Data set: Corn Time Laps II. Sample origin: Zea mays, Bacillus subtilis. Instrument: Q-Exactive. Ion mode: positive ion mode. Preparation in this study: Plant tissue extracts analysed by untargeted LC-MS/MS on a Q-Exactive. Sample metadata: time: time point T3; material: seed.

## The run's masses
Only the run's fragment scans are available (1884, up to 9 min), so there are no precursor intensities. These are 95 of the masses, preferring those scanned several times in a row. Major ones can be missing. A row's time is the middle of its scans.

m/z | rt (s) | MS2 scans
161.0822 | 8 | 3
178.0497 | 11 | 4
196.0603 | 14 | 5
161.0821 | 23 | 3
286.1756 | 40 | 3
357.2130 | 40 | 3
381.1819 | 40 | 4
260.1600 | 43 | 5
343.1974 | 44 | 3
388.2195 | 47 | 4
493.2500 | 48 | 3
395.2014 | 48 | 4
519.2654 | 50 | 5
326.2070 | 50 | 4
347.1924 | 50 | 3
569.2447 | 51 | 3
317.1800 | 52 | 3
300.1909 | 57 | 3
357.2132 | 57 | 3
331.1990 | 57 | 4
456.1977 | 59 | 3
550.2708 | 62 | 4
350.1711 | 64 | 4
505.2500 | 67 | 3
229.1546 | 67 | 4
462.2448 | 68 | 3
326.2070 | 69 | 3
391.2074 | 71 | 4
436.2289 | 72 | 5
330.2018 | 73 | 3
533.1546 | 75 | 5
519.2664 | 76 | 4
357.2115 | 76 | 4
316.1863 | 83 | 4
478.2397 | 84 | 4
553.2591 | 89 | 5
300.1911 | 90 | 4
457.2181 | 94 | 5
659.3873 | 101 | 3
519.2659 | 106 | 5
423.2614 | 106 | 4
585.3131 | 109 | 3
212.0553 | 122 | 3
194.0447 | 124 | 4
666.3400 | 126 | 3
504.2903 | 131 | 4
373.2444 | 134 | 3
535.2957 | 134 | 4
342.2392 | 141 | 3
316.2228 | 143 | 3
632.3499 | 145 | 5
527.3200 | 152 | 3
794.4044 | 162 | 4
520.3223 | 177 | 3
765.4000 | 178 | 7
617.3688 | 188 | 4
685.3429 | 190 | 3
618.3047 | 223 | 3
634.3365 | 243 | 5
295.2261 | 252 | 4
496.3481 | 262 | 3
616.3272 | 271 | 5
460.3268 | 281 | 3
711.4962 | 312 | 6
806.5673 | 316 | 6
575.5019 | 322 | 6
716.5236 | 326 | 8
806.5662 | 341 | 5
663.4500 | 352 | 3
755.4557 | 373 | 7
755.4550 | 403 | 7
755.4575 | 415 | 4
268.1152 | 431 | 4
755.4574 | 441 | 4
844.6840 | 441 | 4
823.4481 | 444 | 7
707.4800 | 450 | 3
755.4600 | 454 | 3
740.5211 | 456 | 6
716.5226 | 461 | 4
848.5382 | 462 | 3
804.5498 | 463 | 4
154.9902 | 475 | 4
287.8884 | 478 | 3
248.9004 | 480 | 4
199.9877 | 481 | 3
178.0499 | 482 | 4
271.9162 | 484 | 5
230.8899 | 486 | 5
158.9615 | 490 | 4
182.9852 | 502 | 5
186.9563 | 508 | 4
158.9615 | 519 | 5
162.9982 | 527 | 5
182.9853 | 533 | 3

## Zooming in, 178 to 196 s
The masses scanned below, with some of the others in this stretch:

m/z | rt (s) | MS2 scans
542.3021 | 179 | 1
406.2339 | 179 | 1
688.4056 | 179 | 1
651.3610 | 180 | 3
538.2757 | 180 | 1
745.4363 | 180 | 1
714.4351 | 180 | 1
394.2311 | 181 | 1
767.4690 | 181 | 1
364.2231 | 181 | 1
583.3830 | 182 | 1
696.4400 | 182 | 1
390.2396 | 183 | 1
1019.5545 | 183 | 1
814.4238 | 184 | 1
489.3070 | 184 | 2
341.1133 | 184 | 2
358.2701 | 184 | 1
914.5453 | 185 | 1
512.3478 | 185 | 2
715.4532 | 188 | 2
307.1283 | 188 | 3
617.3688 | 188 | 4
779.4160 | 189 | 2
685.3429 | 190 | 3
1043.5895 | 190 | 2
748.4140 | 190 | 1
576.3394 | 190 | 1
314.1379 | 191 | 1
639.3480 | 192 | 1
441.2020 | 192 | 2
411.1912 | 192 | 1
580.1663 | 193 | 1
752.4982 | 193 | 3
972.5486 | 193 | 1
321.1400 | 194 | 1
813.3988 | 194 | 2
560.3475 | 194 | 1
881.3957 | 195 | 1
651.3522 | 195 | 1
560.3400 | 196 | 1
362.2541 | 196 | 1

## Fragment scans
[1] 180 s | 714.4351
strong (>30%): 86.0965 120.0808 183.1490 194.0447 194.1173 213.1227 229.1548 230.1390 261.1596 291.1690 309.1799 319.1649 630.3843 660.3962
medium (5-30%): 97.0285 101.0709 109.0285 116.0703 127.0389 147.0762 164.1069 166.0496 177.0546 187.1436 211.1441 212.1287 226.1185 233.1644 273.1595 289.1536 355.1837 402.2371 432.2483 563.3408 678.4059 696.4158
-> Low-mass fragments fit 120.0808 C8H10N+, 116.0703 C5H10NO2+, 101.0709 C4H9N2O+, 86.0965 C5H12N+. Commonly read as 120.0808 (phenylalanine immonium), 86.0965 (leucine or isoleucine immonium), though other structures fit. Formula: undetermined. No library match.

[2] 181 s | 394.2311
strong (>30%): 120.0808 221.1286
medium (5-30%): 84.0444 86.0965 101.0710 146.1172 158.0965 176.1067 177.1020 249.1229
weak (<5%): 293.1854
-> C20H32N3O5+; most likely C20H31N3O5 as [M+H]+. No structure assigned. Estimated probability 1.00.
Fragment ions: 84.0444 C4H6NO+; 86.0965 C5H12N+; 101.0710 C4H9N2O+; 120.0808 C8H10N+; 146.1172 C7H16NO2+; 158.0965 C11H12N+; 176.1067 C11H14NO+; 177.1020 C10H13N2O+; 221.1286 C12H17N2O2+; 249.1229 C13H17N2O3+
Possible structures for C20H31N3O5 [M+H]+ (probability): COC(=O)C(CC(C)C)NC(=O)C(Cc1ccccc1)NC(=O)C(N)C(C)O (in silico), p=0.15; CCC(C)C(NC(=O)C(Cc1ccccc1)NC(=O)C(N)C(C)O)C(=O)OC (in silico), p=0.06; not listed, p=0.79

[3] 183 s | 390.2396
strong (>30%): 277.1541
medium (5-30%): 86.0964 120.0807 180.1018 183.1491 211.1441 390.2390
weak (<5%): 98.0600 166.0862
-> C21H32N3O4+; most likely C21H31N3O4 as [M+H]+. No structure assigned. Estimated probability 1.00.
Fragment ions: 86.0964 C5H12N+; 120.0807 C8H10N+; 180.1018 C10H14NO2+; 183.1491 C10H19N2O+; 211.1441 C11H19N2O2+; 277.1541 C15H21N2O3+; 390.2390 C21H32N3O4+ precursor
Possible structures for C21H31N3O4 [M+H]+ (probability): COC(=O)C(Cc1ccccc1)NC(=O)C1CCCN1C(=O)C(N)CC(C)C (in silico), p=0.18; CCC(C)C(N)C(=O)N1CCCC1C(=O)NC(Cc1ccccc1)C(=O)OC (in silico), p=0.03; not listed, p=0.79

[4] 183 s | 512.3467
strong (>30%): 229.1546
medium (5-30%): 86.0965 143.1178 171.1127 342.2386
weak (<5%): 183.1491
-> C25H46N5O6+; most likely C25H45N5O6 as [M+H]+. No structure assigned. Estimated probability 0.99.
Fragment ions: 86.0965 C5H12N+; 143.1178 C7H15N2O+; 171.1127 C8H15N2O2+; 229.1546 C11H21N2O3+; 342.2386 C17H32N3O4+

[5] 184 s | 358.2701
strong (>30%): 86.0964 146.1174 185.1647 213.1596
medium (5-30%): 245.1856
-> C18H36N3O4+; most likely C18H35N3O4 as [M+H]+. No structure assigned. Estimated probability 0.98. Likely class: Polypeptides.
Fragment ions: 86.0964 C5H12N+; 146.1174 C7H16NO2+; 185.1647 C10H21N2O+; 213.1596 C11H21N2O2+; 245.1856 C12H25N2O3+

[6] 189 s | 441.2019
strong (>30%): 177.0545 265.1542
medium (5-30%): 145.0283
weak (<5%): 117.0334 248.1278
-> Neutral formula C24H28N2O6 ([M+H]+); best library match Diferuloyl putrescine, SMILES COc1cc(C=CC(=O)NCCCCNC(=O)C=Cc2ccc(O)c(OC)c2)ccc1O. Belongs to Benzenoids / Phenols.
Fragment ions: 117.0334 C8H5O+; 145.0283 C9H5O2+; 177.0545 C10H9O3+ feruloyl acylium; 248.1278 C14H18NO3+ (*CCCCNC(=O)C=Cc1ccc(O)c(OC)c1); 265.1542 C14H21N2O3+ (*NCCCCNC(=O)C=Cc1ccc(O)c(OC)c1)

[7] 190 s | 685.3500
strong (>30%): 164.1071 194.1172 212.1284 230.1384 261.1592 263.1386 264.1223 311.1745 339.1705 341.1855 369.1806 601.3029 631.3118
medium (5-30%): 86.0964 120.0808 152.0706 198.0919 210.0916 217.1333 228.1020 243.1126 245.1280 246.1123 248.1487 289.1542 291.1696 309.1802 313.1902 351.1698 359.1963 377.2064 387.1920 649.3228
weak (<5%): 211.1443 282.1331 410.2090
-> Best ion formula, uncertain: C32H50N6NaO9+. Another ion of the same compound would help confirm this. Estimated probability 0.63.
Fragment ions: 86.0964 C5H12N+; 120.0808 C8H10N+; 152.0706 C8H10NO2+; 164.1071 C10H14NO+; 194.1172 C11H16NO2+; 198.0919 C13H12NO+; 210.0916 C14H12NO+; 212.1284 C11H18NO3+; 217.1333 C13H17N2O+; 228.1020 C14H14NO2+; 245.1280 C14H17N2O2+; 246.1123 C14H16NO3+; 261.1592 C15H21N2O2+; 263.1386 C14H19N2O3+

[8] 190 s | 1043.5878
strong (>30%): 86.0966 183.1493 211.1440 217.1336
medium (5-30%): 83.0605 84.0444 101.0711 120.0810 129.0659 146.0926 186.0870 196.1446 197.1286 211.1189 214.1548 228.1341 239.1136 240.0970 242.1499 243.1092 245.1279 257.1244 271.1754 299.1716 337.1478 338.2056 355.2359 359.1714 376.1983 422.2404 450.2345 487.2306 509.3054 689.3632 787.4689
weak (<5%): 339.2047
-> Low-mass fragments fit 120.0810 C8H10N+, 101.0711 C4H9N2O+, 86.0966 C5H12N+, 84.0444 C4H6NO+, 83.0605 C4H7N2+. Commonly read as 86.0966 (leucine or isoleucine immonium), 84.0444 (glutamate or glutamine fragment), though other structures fit. Formula: undetermined. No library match.

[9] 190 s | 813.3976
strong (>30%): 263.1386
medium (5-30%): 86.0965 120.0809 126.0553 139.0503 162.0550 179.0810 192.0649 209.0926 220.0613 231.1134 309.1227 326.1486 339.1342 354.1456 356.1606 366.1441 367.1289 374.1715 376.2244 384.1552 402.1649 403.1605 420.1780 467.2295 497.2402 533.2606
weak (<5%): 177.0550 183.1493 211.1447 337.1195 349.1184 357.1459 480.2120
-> Low-mass fragments fit 120.0809 C8H10N+, 86.0965 C5H12N+. Commonly read as 120.0809 (phenylalanine immonium), 86.0965 (leucine or isoleucine immonium), though other structures fit. Formula: undetermined. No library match.

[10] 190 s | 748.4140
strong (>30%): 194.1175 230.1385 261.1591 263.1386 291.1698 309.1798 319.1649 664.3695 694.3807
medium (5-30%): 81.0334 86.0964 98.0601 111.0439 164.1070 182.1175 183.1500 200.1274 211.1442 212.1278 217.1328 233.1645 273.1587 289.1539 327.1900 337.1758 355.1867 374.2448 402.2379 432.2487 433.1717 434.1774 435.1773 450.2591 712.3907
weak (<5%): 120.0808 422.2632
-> Mass differences fit 2 H2O to 712.3907, 3 H2O to 694.3807. Low-mass fragments fit 86.0964 C5H12N+. Commonly read as 86.0964 (leucine or isoleucine immonium), though other structures fit. Formula: undetermined. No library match.

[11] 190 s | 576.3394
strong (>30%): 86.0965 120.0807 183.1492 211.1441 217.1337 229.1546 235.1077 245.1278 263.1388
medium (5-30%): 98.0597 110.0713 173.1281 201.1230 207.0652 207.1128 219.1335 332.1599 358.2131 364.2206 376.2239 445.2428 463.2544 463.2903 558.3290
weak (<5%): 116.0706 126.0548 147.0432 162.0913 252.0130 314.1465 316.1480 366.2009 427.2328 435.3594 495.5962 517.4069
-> C29H46N5O7+; most likely C29H45N5O7 as [M+H]+. No structure assigned. Estimated probability 0.91. Likely class: Polypeptides. This scan alone may not settle the call.
Fragment ions: 86.0965 C5H12N+; 98.0597 C5H8NO+; 110.0713 C5H8N3+; 120.0807 C8H10N+; 126.0548 C6H8NO2+; 173.1281 C8H17N2O2+; 183.1492 C10H19N2O+; 201.1230 C9H17N2O3+; 207.1128 C11H15N2O2+; 211.1441 C11H19N2O2+; 217.1337 C13H17N2O+; 219.1335 C9H19N2O4+; 229.1546 C11H21N2O3+; 235.1077 C12H15N2O3+; 245.1278 C14H17N2O2+; 263.1388 C14H19N2O3+; 332.1599 C17H22N3O4+; 358.2131 C20H28N3O3+; 366.2009 C18H28N3O5+; 376.2239 C20H30N3O4+; 427.2328 C23H31N4O4+; 445.2428 C23H33N4O5+; 463.2544 C23H35N4O6+; 463.2903 C24H39N4O5+; 558.3290 C29H44N5O6+ loss of H2O

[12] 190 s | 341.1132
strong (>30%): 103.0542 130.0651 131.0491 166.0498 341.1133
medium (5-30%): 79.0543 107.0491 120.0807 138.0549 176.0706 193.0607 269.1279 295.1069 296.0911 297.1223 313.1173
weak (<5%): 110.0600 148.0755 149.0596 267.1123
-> Best ion formula, uncertain: C18H17N2O5+. Estimated probability 0.66.
Fragment ions: 79.0543 C6H7+; 103.0542 C8H7+; 107.0491 C7H7O+; 110.0600 C6H8NO+; 120.0807 C8H10N+; 130.0651 C9H8N+; 131.0491 C9H7O+; 138.0549 C7H8NO2+; 149.0596 C9H9O2+; 166.0498 C8H8NO3+; 176.0706 C10H10NO2+; 193.0607 C9H9N2O3+; 267.1123 C16H15N2O2+ loss of C2H2O3; 269.1279 C16H17N2O2+ loss of C2O3; 295.1069 C17H15N2O3+ loss of CH2O2; 296.0911 C17H14NO4+ loss of CH3NO; 297.1223 C17H17N2O3+ loss of CO2; 313.1173 C17H17N2O4+ loss of CO; 341.1133 C18H17N2O5+ precursor

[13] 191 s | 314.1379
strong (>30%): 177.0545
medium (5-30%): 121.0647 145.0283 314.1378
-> C18H19NO4, seen as [M+H]+. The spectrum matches feruloyltyramine, COc1cc(C=CC(=O)NCCc2ccc(O)cc2)ccc1O (MSI level 2). (Benzenoids > Phenols).
Fragment ions: 121.0647 C8H9O+ (*CCc1ccc(O)cc1); 145.0283 C9H5O2+; 177.0545 C10H9O3+ feruloyl acylium; 314.1378 C18H20NO4+ precursor

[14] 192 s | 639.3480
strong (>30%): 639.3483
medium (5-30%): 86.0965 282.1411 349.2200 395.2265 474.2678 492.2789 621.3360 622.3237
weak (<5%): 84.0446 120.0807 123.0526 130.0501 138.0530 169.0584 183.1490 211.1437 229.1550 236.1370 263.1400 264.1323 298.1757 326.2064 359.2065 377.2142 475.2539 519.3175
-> C31H48N6NaO7+; most likely C31H48N6O7 as [M+Na]+. No structure assigned. Another ion of the same compound would help confirm this. Estimated probability 0.87.
Fragment ions: 84.0446 C4H6NO+; 86.0965 C5H12N+; 120.0807 C8H10N+; 123.0526 C4H8N2NaO+; 183.1490 C10H19N2O+; 211.1437 C11H19N2O2+; 621.3360 C31H46N6NaO6+ loss of H2O; 622.3237 C31H45N5NaO7+ loss of NH3; 639.3483 C31H48N6NaO7+ precursor

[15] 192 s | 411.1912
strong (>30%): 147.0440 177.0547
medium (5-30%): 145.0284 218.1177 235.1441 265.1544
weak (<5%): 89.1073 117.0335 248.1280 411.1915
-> Likely COc1cc(C=CC(=O)NCCCCNC(=O)C=Cc2ccc(O)cc2)ccc1O (C23H26N2O5, [M+H]+). Estimated probability 0.73. Likely class: Cinnamic acids and derivatives.
Fragment ions: 145.0284 C9H5O2+; 147.0440 C9H7O2+ coumaroyl acylium; 177.0547 C10H9O3+ feruloyl acylium; 218.1177 C13H16NO2+ (*CCCCNC(=O)C=Cc1ccc(O)cc1); 235.1441 C13H19N2O2+ (*NCCCCNC(=O)C=Cc1ccc(O)cc1); 265.1544 C14H21N2O3+; 411.1915 C23H27N2O5+ precursor
Possible structures for C23H26N2O5 [M+H]+ (probability): COc1cc(C=CC(=O)NCCCCNC(=O)C=Cc2ccc(O)cc2)ccc1O, p=0.73; Coumaroyl feruloylputrescine, COc1cc(C=CC(=O)N(CCCCN)C(=O)C=Cc2ccc(O)cc2)ccc1O, p=0.04; not listed, p=0.23

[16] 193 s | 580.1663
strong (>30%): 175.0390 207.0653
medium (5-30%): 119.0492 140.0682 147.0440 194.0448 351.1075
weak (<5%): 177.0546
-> C26H30NO14+; most likely C26H29NO14 as [M+H]+. No structure assigned. Estimated probability 0.75. Likely class: Cinnamic acids and derivatives.
Fragment ions: 119.0492 C8H7O+; 147.0440 C9H7O2+; 175.0390 C10H7O3+; 194.0448 C9H8NO4+; 207.0653 C11H11O4+; 351.1075 C17H19O8+

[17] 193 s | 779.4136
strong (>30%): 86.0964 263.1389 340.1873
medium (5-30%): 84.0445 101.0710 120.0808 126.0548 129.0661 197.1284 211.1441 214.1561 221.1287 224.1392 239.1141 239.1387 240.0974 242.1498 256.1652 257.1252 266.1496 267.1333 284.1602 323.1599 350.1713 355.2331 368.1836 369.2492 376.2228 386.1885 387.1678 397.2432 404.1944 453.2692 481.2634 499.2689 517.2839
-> Low-mass fragments fit 120.0808 C8H10N+, 101.0710 C4H9N2O+, 86.0964 C5H12N+, 84.0445 C4H6NO+. Commonly read as 120.0808 (phenylalanine immonium), 86.0964 (leucine or isoleucine immonium), though other structures fit. Formula: undetermined. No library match.

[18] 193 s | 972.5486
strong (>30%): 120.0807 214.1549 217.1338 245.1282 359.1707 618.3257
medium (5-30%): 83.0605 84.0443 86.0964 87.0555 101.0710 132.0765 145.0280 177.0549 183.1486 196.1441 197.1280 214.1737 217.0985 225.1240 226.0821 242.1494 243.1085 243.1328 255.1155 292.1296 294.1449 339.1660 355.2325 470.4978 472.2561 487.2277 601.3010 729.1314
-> Low-mass fragments fit 120.0807 C8H10N+, 101.0710 C4H9N2O+, 87.0555 C3H7N2O+, 86.0964 C5H12N+, 84.0443 C4H6NO+, 83.0605 C4H7N2+. Commonly read as 120.0807 (phenylalanine immonium), 86.0964 (leucine or isoleucine immonium), though other structures fit. Formula: undetermined. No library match.

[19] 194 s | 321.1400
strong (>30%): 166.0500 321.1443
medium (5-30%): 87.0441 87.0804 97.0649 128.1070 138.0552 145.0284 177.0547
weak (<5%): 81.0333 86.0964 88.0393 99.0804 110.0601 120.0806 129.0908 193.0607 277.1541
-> Low-mass fragments fit 88.0393 C3H6NO2+, 87.0441 C4H7O2+. Formula: undetermined. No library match.

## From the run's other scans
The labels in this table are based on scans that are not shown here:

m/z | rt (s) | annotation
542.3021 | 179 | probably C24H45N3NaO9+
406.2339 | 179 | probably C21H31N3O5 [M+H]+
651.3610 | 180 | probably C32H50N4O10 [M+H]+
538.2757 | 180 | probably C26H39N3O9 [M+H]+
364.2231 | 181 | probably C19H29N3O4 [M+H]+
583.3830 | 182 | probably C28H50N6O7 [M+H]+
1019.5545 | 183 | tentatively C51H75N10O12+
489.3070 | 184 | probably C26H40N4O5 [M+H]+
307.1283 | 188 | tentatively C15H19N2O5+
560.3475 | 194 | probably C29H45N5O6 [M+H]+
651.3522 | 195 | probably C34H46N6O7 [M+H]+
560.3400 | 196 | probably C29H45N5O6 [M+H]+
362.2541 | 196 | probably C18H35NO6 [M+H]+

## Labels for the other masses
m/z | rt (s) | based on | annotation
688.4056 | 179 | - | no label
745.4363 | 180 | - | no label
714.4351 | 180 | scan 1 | no label
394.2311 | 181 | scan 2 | probably C20H31N3O5 [M+H]+
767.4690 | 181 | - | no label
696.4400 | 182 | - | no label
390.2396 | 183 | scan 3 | probably C21H31N3O4 [M+H]+
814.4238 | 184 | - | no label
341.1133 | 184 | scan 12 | tentatively C18H17N2O5+
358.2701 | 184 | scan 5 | probably C18H35N3O4 [M+H]+
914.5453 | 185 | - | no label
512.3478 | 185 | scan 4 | probably C25H45N5O6 [M+H]+
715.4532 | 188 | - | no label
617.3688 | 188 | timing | probably [M+H]+ of the molecule that gives 639.3480 (C31H48N6O7)
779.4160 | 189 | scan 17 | no label
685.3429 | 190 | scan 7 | tentatively C32H50N6NaO9+
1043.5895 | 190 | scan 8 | no label
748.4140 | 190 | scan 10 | no label
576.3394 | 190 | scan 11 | probably C29H45N5O7 [M+H]+
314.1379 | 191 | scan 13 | putatively feruloyltyramine, C18H19NO4 [M+H]+
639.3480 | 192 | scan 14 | probably C31H48N6O7 [M+Na]+
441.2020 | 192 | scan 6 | putatively Diferuloyl putrescine, C24H28N2O6 [M+H]+
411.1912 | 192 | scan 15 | likely COc1cc(C=CC(=O)NCCCCNC(=O)C=Cc2ccc(O)cc2)ccc1O, C23H26N2O5 [M+H]+
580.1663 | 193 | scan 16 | probably C26H29NO14 [M+H]+
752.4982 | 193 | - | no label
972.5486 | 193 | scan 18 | no label
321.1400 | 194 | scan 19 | no label
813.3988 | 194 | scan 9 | no label
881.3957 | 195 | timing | probably [2M+H]+ of the molecule that gives 441.2020 (putatively Diferuloyl putrescine)

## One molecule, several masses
- At 192 s, 2 masses probably come from one molecule, C31H48N6O7: 639.3480 [M+Na]+ and 617.3688 [M+H]+.
- At 192 s, 2 masses probably come from one molecule, putatively Diferuloyl putrescine (C24H28N2O6): 441.2020 [M+H]+ and 881.3957 [2M+H]+.